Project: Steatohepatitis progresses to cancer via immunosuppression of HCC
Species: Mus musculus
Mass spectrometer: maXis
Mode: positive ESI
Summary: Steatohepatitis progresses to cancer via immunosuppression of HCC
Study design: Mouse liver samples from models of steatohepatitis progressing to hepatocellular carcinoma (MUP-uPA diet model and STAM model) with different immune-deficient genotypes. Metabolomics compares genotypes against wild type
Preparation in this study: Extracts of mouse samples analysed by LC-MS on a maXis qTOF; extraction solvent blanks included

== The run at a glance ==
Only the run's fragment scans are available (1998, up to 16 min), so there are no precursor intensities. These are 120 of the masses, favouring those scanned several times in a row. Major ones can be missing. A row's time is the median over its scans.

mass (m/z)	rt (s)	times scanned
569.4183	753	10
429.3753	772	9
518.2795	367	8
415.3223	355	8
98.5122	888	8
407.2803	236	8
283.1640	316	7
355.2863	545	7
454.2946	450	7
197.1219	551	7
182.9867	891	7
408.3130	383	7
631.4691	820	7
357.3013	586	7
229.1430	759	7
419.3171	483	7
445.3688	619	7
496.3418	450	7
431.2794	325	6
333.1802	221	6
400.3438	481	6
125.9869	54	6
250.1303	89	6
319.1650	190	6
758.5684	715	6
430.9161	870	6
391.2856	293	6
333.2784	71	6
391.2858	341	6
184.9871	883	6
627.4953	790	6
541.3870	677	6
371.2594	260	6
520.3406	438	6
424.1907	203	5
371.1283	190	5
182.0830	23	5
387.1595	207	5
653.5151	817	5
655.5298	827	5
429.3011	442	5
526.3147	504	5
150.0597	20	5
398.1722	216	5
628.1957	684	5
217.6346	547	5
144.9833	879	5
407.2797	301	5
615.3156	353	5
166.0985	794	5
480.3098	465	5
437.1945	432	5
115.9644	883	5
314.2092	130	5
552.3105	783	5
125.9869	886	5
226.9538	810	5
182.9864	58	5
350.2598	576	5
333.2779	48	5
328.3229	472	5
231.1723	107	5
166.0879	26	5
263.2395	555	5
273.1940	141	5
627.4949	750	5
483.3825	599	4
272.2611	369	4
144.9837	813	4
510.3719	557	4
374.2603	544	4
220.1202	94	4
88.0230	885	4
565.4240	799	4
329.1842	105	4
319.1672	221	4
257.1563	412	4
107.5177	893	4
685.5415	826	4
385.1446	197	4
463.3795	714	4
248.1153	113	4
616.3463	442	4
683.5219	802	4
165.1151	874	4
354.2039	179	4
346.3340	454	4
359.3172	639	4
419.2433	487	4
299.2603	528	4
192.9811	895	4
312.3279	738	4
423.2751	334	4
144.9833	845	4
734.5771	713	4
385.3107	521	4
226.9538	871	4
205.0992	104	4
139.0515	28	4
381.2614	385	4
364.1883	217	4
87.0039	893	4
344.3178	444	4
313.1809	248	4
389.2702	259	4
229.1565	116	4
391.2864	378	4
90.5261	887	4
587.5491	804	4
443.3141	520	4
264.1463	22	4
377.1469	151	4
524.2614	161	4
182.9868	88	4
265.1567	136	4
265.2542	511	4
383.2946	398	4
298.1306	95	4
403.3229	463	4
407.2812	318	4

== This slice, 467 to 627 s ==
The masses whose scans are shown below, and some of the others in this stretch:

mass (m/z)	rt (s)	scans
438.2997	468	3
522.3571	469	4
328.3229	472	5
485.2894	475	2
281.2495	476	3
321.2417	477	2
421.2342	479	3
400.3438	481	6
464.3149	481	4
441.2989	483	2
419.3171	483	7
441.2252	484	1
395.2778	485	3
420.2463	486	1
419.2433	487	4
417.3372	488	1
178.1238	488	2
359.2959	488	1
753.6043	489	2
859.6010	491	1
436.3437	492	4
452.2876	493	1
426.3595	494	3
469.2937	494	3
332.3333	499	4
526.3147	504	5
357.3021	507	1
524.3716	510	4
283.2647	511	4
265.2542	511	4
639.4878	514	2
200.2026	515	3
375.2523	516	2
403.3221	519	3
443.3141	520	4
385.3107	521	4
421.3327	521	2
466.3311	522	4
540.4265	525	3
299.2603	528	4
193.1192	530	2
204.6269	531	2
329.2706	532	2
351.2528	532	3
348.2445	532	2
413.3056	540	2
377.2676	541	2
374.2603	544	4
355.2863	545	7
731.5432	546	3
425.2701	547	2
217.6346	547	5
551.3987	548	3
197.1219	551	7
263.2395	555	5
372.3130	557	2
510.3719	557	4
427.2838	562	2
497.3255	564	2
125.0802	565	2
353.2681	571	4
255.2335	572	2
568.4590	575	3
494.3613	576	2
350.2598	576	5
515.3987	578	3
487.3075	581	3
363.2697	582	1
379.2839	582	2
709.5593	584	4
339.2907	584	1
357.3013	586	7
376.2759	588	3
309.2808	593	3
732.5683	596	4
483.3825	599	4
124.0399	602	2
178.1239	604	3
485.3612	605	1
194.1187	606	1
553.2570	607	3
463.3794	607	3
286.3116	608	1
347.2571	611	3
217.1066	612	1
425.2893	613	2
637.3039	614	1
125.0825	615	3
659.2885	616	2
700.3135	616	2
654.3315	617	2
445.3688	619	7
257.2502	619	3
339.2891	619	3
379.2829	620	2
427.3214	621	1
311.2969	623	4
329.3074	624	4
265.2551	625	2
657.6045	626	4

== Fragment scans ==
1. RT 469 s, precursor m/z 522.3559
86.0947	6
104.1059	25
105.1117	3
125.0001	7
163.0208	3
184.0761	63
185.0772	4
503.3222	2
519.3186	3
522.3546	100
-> Tentative: LPC 18:1 (C26H52NO7P, [M+H]+). Compound class: lysophosphatidylcholine.
Peak assignments:
  522.3546 = precursor
  184.0761 = C12H10NO+
  125.0001 = C2H6O4P+
  104.1059 = C5H14NO+
  86.0947 = C5H12N+

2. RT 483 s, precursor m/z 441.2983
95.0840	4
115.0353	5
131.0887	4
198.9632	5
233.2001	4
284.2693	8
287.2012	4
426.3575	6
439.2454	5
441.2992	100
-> Best ion formula, uncertain: C26H42NaO4+. Another ion of the same compound would help confirm this.

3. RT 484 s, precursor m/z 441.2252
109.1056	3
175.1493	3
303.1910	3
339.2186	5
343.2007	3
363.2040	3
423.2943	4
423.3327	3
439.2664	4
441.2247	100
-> Best ion formula, uncertain: C24H34NaO6+. A better scan would help confirm this.

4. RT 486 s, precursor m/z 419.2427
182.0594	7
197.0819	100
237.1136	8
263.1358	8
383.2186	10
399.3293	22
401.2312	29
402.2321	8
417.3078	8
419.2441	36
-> Best ion formula, uncertain: C24H35O6+.
Peak assignments:
  419.2441 = precursor
  401.2312 = C24H33O5+
  383.2186 = C24H31O4+
  237.1136 = C13H17O4+
  197.0819 = C10H13O4+

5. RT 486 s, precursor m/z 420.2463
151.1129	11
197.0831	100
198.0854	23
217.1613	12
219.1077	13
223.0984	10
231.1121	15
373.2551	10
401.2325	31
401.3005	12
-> No annotation.

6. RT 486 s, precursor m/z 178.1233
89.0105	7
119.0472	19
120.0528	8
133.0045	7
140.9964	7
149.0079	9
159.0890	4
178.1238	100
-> Best ion formula, uncertain: C11H16NO+. A better scan would help confirm this.

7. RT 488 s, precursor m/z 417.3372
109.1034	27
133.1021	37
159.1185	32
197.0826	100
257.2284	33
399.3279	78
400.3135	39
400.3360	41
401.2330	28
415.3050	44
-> Best ion formula, uncertain: C27H45O3+. Much of the strong signal is not assigned to this ion.

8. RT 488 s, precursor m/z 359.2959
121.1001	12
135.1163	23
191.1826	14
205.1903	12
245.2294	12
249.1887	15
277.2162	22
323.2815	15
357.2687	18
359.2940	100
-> Best ion formula, uncertain: C24H39O2+.

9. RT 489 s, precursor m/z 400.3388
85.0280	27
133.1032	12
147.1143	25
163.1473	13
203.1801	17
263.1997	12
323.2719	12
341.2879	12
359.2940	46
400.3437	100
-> Best ion formula, uncertain: C23H46NO4+. A better scan would help confirm this.

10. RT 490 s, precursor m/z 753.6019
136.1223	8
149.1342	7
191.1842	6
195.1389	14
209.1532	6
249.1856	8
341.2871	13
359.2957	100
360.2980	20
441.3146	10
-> Best ion formula, uncertain: C48H81O6+.
Peak assignments:
  359.2957 = C24H39O2+
  341.2871 = C24H37O+
  249.1856 = C16H25O2+
  209.1532 = C13H21O2+
  195.1389 = C12H19O2+
  149.1342 = C11H17+

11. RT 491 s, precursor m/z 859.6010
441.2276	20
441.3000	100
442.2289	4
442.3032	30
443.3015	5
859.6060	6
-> The ion is C52H84NaO8+. Class: Benzene and substituted derivatives.

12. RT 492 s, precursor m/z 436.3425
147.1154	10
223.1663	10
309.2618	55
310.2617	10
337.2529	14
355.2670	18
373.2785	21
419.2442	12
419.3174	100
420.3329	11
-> Best ion formula, uncertain: C26H46NO4+.
Peak assignments:
  419.3174 = C26H43O4+
  337.2529 = C24H33O+
  147.1154 = C11H15+

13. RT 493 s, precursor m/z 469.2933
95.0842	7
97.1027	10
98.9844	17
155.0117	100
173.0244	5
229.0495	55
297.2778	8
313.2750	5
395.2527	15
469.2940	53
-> The ion is C22H46O8P+.

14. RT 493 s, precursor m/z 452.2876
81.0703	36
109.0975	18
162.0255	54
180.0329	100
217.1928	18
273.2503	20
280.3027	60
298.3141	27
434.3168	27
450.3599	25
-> Best ion formula, uncertain: C25H42NO4S+. A better scan would help confirm this.

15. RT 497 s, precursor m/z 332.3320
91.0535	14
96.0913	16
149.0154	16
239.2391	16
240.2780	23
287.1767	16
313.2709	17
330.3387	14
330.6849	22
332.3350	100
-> The ion is C23H42N+. A better scan would help confirm this. Much of the strong signal is not assigned to this ion.

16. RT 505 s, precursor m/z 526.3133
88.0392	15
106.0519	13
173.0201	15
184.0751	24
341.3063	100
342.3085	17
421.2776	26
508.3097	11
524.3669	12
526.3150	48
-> Probably LPS 18:0, C24H48NO9P, as [M+H]+.
Peak assignments:
  526.3150 = precursor
  341.3063 = C21H41O3+
  173.0201 = C3H10O6P+
  88.0392 = C3H6NO2+

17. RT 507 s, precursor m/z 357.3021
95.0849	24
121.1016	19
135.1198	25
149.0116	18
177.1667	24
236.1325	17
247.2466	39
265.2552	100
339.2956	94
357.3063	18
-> The ion is C21H41O4+.

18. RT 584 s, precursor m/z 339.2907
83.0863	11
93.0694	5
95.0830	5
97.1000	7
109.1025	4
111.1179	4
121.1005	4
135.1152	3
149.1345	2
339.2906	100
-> The ion is C21H39O3+.
Peak assignments:
  339.2906 = precursor
  135.1152 = C10H15+
  121.1005 = C9H13+
  111.1179 = C8H15+
  109.1025 = C8H13+
  97.1000 = C7H13+
  93.0694 = C7H9+
  83.0863 = C6H11+

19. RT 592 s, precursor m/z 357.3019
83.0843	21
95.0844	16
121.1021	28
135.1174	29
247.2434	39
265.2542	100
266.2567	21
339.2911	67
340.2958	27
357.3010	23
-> [M+H]+ of MG 18:1, C21H40O4; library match, given at the level the spectrum supports. Belongs to monoacylglycerol.
Peak assignments:
  357.3010 = precursor
  339.2911 = C21H39O3+
  265.2542 = C18H33O+
  247.2434 = C18H31+
  135.1174 = C10H15+
  121.1021 = C9H13+
  95.0844 = C7H11+
  83.0843 = C6H11+

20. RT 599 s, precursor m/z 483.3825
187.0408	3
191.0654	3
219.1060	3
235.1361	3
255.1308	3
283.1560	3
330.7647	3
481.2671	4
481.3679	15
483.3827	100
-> Best ion formula, uncertain: C30H52NaO3+. A better scan would help confirm this.

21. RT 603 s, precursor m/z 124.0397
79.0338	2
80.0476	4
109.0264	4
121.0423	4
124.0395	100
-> Best ion formula, uncertain: C6H6NO2+.

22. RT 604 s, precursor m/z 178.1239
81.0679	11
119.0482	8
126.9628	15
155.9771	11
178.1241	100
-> The ion is C11H16NO+. A better scan would help confirm this.

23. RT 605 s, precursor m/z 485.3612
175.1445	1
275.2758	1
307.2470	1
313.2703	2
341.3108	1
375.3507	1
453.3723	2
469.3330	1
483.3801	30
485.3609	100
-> The ion is C29H50NaO4+. Another ion of the same compound would help confirm this.

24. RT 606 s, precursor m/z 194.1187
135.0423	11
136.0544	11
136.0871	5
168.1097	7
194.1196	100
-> The ion is C11H16NO2+. A better scan would help confirm this.

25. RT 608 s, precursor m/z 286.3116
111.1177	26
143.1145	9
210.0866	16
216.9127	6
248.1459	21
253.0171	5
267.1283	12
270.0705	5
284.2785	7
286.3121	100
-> Best ion formula, uncertain: C18H40NO+. A better scan would help confirm this.

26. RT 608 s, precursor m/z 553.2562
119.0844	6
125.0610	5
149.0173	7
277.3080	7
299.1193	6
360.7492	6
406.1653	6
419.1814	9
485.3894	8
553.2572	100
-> Best ion formula, uncertain: C33H38NaO6+. Another ion of the same compound would help confirm this.

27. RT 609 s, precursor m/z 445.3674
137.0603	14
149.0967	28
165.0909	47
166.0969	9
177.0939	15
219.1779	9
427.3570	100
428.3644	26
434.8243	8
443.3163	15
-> Best ion formula, uncertain: C29H49O3+.
Peak assignments:
  427.3570 = C29H47O2+
  165.0909 = C10H13O2+
  149.0967 = C10H13O+
  137.0603 = C8H9O2+

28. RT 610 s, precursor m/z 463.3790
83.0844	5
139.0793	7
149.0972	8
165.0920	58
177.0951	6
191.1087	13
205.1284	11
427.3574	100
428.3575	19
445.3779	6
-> The ion is C29H51O4+. A better scan would help confirm this.
Peak assignments:
  427.3574 = C29H47O2+
  165.0920 = C10H13O2+
  149.0972 = C10H13O+
  83.0844 = C6H11+

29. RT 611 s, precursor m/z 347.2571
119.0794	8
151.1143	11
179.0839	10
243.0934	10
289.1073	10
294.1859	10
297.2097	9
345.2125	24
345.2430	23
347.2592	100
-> Best ion formula, uncertain: C20H36NaO3+. A better scan would help confirm this.

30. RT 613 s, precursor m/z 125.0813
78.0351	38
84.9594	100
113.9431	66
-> Likely inorganic or metal-containing ion. A better scan would help confirm this.

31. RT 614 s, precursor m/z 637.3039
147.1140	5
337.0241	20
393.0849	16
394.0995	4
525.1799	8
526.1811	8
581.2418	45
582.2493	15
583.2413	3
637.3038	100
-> Best ion formula, uncertain: C33H51O8P2+.
Ranked candidates for C33H50O8P2 [M+H]+:
  CC(C)(C)c1ccc(OP2(=O)OCC3(CO2)COP(=O)(Oc2ccc(C(C)(C)C)cc2C(C)(C)C)OC3)c(C(C)(C)C)c1 47%
  other 53%
Peak assignments:
  637.3038 = precursor
  581.2418 = C29H43O8P2+
  525.1799 = C25H35O8P2+
  393.0849 = C15H23O8P2+

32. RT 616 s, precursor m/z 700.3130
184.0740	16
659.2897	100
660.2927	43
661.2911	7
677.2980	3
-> Ranked ion formulas (unconfirmed): C40H46NO10+, score 0.15.

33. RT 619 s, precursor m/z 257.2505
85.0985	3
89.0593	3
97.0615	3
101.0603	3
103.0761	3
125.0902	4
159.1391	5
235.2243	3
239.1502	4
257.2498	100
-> The ion is C16H33O2+. A better scan would help confirm this.

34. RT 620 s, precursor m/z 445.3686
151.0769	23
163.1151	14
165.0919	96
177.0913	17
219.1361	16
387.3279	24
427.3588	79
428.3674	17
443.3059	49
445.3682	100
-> Best ion formula, uncertain: C29H49O3+.
Peak assignments:
  445.3682 = precursor
  427.3588 = C29H47O2+
  387.3279 = C26H43O2+
  219.1361 = C14H19O2+
  177.0913 = C11H13O2+
  165.0919 = C10H13O2+
  151.0769 = C9H11O2+

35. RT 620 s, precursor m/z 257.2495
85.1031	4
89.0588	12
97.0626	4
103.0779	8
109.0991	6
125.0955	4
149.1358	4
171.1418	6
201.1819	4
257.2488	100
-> Likely formula C16H32O2 ([M+H]+, ion C16H33O2+).

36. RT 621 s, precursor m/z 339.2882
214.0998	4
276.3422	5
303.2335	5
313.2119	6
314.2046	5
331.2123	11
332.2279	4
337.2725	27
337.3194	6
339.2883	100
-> Best ion formula, uncertain: C21H39O3+. A better scan would help confirm this.

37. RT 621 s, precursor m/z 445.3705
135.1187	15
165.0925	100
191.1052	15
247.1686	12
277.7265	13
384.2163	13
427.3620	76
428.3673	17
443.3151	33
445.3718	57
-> The ion is C29H49O3+. A better scan would help confirm this.

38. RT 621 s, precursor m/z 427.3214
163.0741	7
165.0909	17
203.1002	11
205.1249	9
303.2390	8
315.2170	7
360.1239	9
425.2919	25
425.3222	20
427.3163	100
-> Best ion formula, uncertain: C28H43O3+. Another ion of the same compound would help confirm this.

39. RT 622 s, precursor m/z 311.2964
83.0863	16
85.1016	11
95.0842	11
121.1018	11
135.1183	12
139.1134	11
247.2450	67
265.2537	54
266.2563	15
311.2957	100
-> The ion is C20H39O2+.
Peak assignments:
  311.2957 = precursor
  265.2537 = C18H33O+
  139.1134 = C9H15O+
  135.1183 = C10H15+
  121.1018 = C9H13+
  95.0842 = C7H11+
  85.1016 = C6H13+
  83.0863 = C6H11+

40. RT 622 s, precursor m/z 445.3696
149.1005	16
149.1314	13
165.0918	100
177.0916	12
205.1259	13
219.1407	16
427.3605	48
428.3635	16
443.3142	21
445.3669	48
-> Best ion formula, uncertain: C29H49O3+.
Peak assignments:
  445.3669 = precursor
  427.3605 = C29H47O2+
  177.0916 = C11H13O2+
  165.0918 = C10H13O2+
  149.1314 = C11H17+

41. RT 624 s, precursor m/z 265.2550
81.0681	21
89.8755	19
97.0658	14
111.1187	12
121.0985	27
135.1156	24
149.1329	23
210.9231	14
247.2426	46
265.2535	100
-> Best ion formula, uncertain: C18H33O+.

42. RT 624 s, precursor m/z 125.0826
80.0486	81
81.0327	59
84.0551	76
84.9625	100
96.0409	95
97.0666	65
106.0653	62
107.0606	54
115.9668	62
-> Best ion formula, uncertain: C5H9N4+. A better scan would help confirm this.

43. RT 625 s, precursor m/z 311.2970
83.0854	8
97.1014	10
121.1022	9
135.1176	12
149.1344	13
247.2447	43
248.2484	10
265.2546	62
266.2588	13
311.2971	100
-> Probably FA 18:1 ethyl ester, C20H38O2, as [M+H]+. A better scan would help confirm this.
Peak assignments:
  311.2971 = precursor
  265.2546 = C18H33O+
  135.1176 = C10H15+
  121.1022 = C9H13+
  97.1014 = C7H13+
  83.0854 = C6H11+

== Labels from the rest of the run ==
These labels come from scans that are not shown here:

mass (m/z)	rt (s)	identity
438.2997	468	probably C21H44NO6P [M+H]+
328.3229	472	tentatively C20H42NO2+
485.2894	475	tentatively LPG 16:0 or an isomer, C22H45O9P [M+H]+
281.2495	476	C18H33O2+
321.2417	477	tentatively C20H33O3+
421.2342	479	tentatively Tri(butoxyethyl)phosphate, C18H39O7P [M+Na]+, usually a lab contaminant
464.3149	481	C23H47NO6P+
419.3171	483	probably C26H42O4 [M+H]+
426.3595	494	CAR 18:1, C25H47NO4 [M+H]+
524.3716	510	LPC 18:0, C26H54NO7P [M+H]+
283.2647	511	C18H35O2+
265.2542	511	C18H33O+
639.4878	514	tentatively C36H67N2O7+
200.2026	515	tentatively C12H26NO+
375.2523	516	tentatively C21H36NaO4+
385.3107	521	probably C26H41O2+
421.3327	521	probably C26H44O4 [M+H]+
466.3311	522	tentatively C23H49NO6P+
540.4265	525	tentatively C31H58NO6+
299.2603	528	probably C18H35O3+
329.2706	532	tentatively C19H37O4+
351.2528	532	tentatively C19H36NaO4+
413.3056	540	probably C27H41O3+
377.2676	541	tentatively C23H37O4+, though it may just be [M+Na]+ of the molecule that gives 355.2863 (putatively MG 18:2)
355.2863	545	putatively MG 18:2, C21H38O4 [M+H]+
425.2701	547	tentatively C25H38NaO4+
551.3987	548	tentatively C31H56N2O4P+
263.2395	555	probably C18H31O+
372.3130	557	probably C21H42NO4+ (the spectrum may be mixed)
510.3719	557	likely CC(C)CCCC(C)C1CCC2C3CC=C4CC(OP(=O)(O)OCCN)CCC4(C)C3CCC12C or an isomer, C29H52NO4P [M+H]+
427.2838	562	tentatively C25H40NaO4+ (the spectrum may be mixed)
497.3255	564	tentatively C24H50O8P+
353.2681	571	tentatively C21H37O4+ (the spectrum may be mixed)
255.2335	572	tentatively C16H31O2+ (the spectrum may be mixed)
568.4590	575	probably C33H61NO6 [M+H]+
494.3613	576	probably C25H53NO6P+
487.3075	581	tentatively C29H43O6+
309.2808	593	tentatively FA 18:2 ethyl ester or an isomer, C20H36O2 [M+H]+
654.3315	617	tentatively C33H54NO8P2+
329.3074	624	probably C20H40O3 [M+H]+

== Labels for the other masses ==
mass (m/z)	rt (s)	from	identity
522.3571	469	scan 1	tentatively LPC 18:1 or an isomer, C26H52NO7P [M+H]+
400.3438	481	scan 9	tentatively C23H46NO4+
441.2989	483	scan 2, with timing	probably [M+Na]+ of the molecule that gives 419.3171 (C26H42O4)
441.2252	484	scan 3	tentatively C24H34NaO6+
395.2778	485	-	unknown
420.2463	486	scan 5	unknown
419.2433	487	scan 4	tentatively C24H35O6+
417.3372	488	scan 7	tentatively C27H45O3+ (the spectrum may be mixed)
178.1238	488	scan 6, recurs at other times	tentatively C11H16NO+ (perhaps background, or a peak's tail)
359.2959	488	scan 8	tentatively C24H39O2+
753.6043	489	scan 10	tentatively C48H81O6+
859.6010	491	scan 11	C52H84NaO8+
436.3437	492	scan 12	tentatively C26H46NO4+
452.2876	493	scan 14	tentatively C25H42NO4S+
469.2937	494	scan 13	probably C22H46O8P+
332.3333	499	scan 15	probably C23H42N+ (the spectrum may be mixed)
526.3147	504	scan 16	likely LPS 18:0, C24H48NO9P [M+H]+
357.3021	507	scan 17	probably C21H41O4+
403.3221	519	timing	probably [M+H-H2O]+ of the molecule that gives 421.3327 (C26H44O4)
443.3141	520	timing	probably [M+Na]+ of the molecule that gives 421.3327 (C26H44O4)
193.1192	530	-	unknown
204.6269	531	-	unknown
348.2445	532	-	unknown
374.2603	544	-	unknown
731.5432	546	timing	probably [2M+Na]+ of the molecule that gives 355.2863 (putatively MG 18:2)
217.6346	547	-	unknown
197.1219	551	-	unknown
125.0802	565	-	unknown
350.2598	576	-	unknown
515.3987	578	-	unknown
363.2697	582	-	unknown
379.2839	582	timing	probably [M+Na]+ of the molecule that gives 357.3013 (putatively MG 18:1)
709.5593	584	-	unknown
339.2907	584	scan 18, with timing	probably [M+H-H2O]+ of the molecule that gives 357.3013 (putatively MG 18:1)
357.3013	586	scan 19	putatively MG 18:1, C21H40O4 [M+H]+
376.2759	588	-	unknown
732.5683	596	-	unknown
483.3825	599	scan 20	tentatively C30H52NaO3+
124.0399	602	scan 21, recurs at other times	tentatively C6H6NO2+ (perhaps background, or a peak's tail)
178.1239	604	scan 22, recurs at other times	probably C11H16NO+ (perhaps background, or a peak's tail)
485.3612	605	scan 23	probably C29H50NaO4+
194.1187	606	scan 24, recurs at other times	probably C11H16NO2+ (perhaps background, or a peak's tail)
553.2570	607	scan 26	tentatively C33H38NaO6+
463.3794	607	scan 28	probably C29H51O4+
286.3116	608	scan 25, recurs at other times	tentatively C18H40NO+ (perhaps background, or a peak's tail)
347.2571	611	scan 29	tentatively C20H36NaO3+
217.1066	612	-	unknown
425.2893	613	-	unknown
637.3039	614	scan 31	tentatively C33H51O8P2+
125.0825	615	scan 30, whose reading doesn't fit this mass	unknown
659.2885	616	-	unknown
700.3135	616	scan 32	unknown
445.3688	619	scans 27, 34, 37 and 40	tentatively C29H49O3+
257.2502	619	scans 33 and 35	probably C16H32O2 [M+H]+
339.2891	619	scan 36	tentatively C21H39O3+
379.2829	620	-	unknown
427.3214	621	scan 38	tentatively C28H43O3+
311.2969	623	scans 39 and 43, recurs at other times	likely FA 18:1 ethyl ester, C20H38O2 [M+H]+ (perhaps background, or a peak's tail)
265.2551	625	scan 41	tentatively C18H33O+
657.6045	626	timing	probably [2M+H]+ of the molecule that gives 329.3074 (C20H40O3)

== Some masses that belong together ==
- At 483 s, 2 masses probably come from one molecule, C26H42O4: 419.3171 [M+H]+ and 441.2989 [M+Na]+.
- At 521 s, 3 masses probably come from one molecule, C26H44O4: 421.3327 [M+H]+, 443.3141 [M+Na]+ and 403.3221 [M+H-H2O]+.
- At 545 s, 2 masses probably come from one molecule, putatively MG 18:2 (C21H38O4): 355.2863 [M+H]+ and 731.5432 [2M+Na]+.
- At 586 s, 3 masses probably come from one molecule, putatively MG 18:1 (C21H40O4): 357.3013 [M+H]+, 379.2839 [M+Na]+ and 339.2907 [M+H-H2O]+.
- At 624 s, 2 masses probably come from one molecule, C20H40O3: 329.3074 [M+H]+ and 657.6045 [2M+H]+.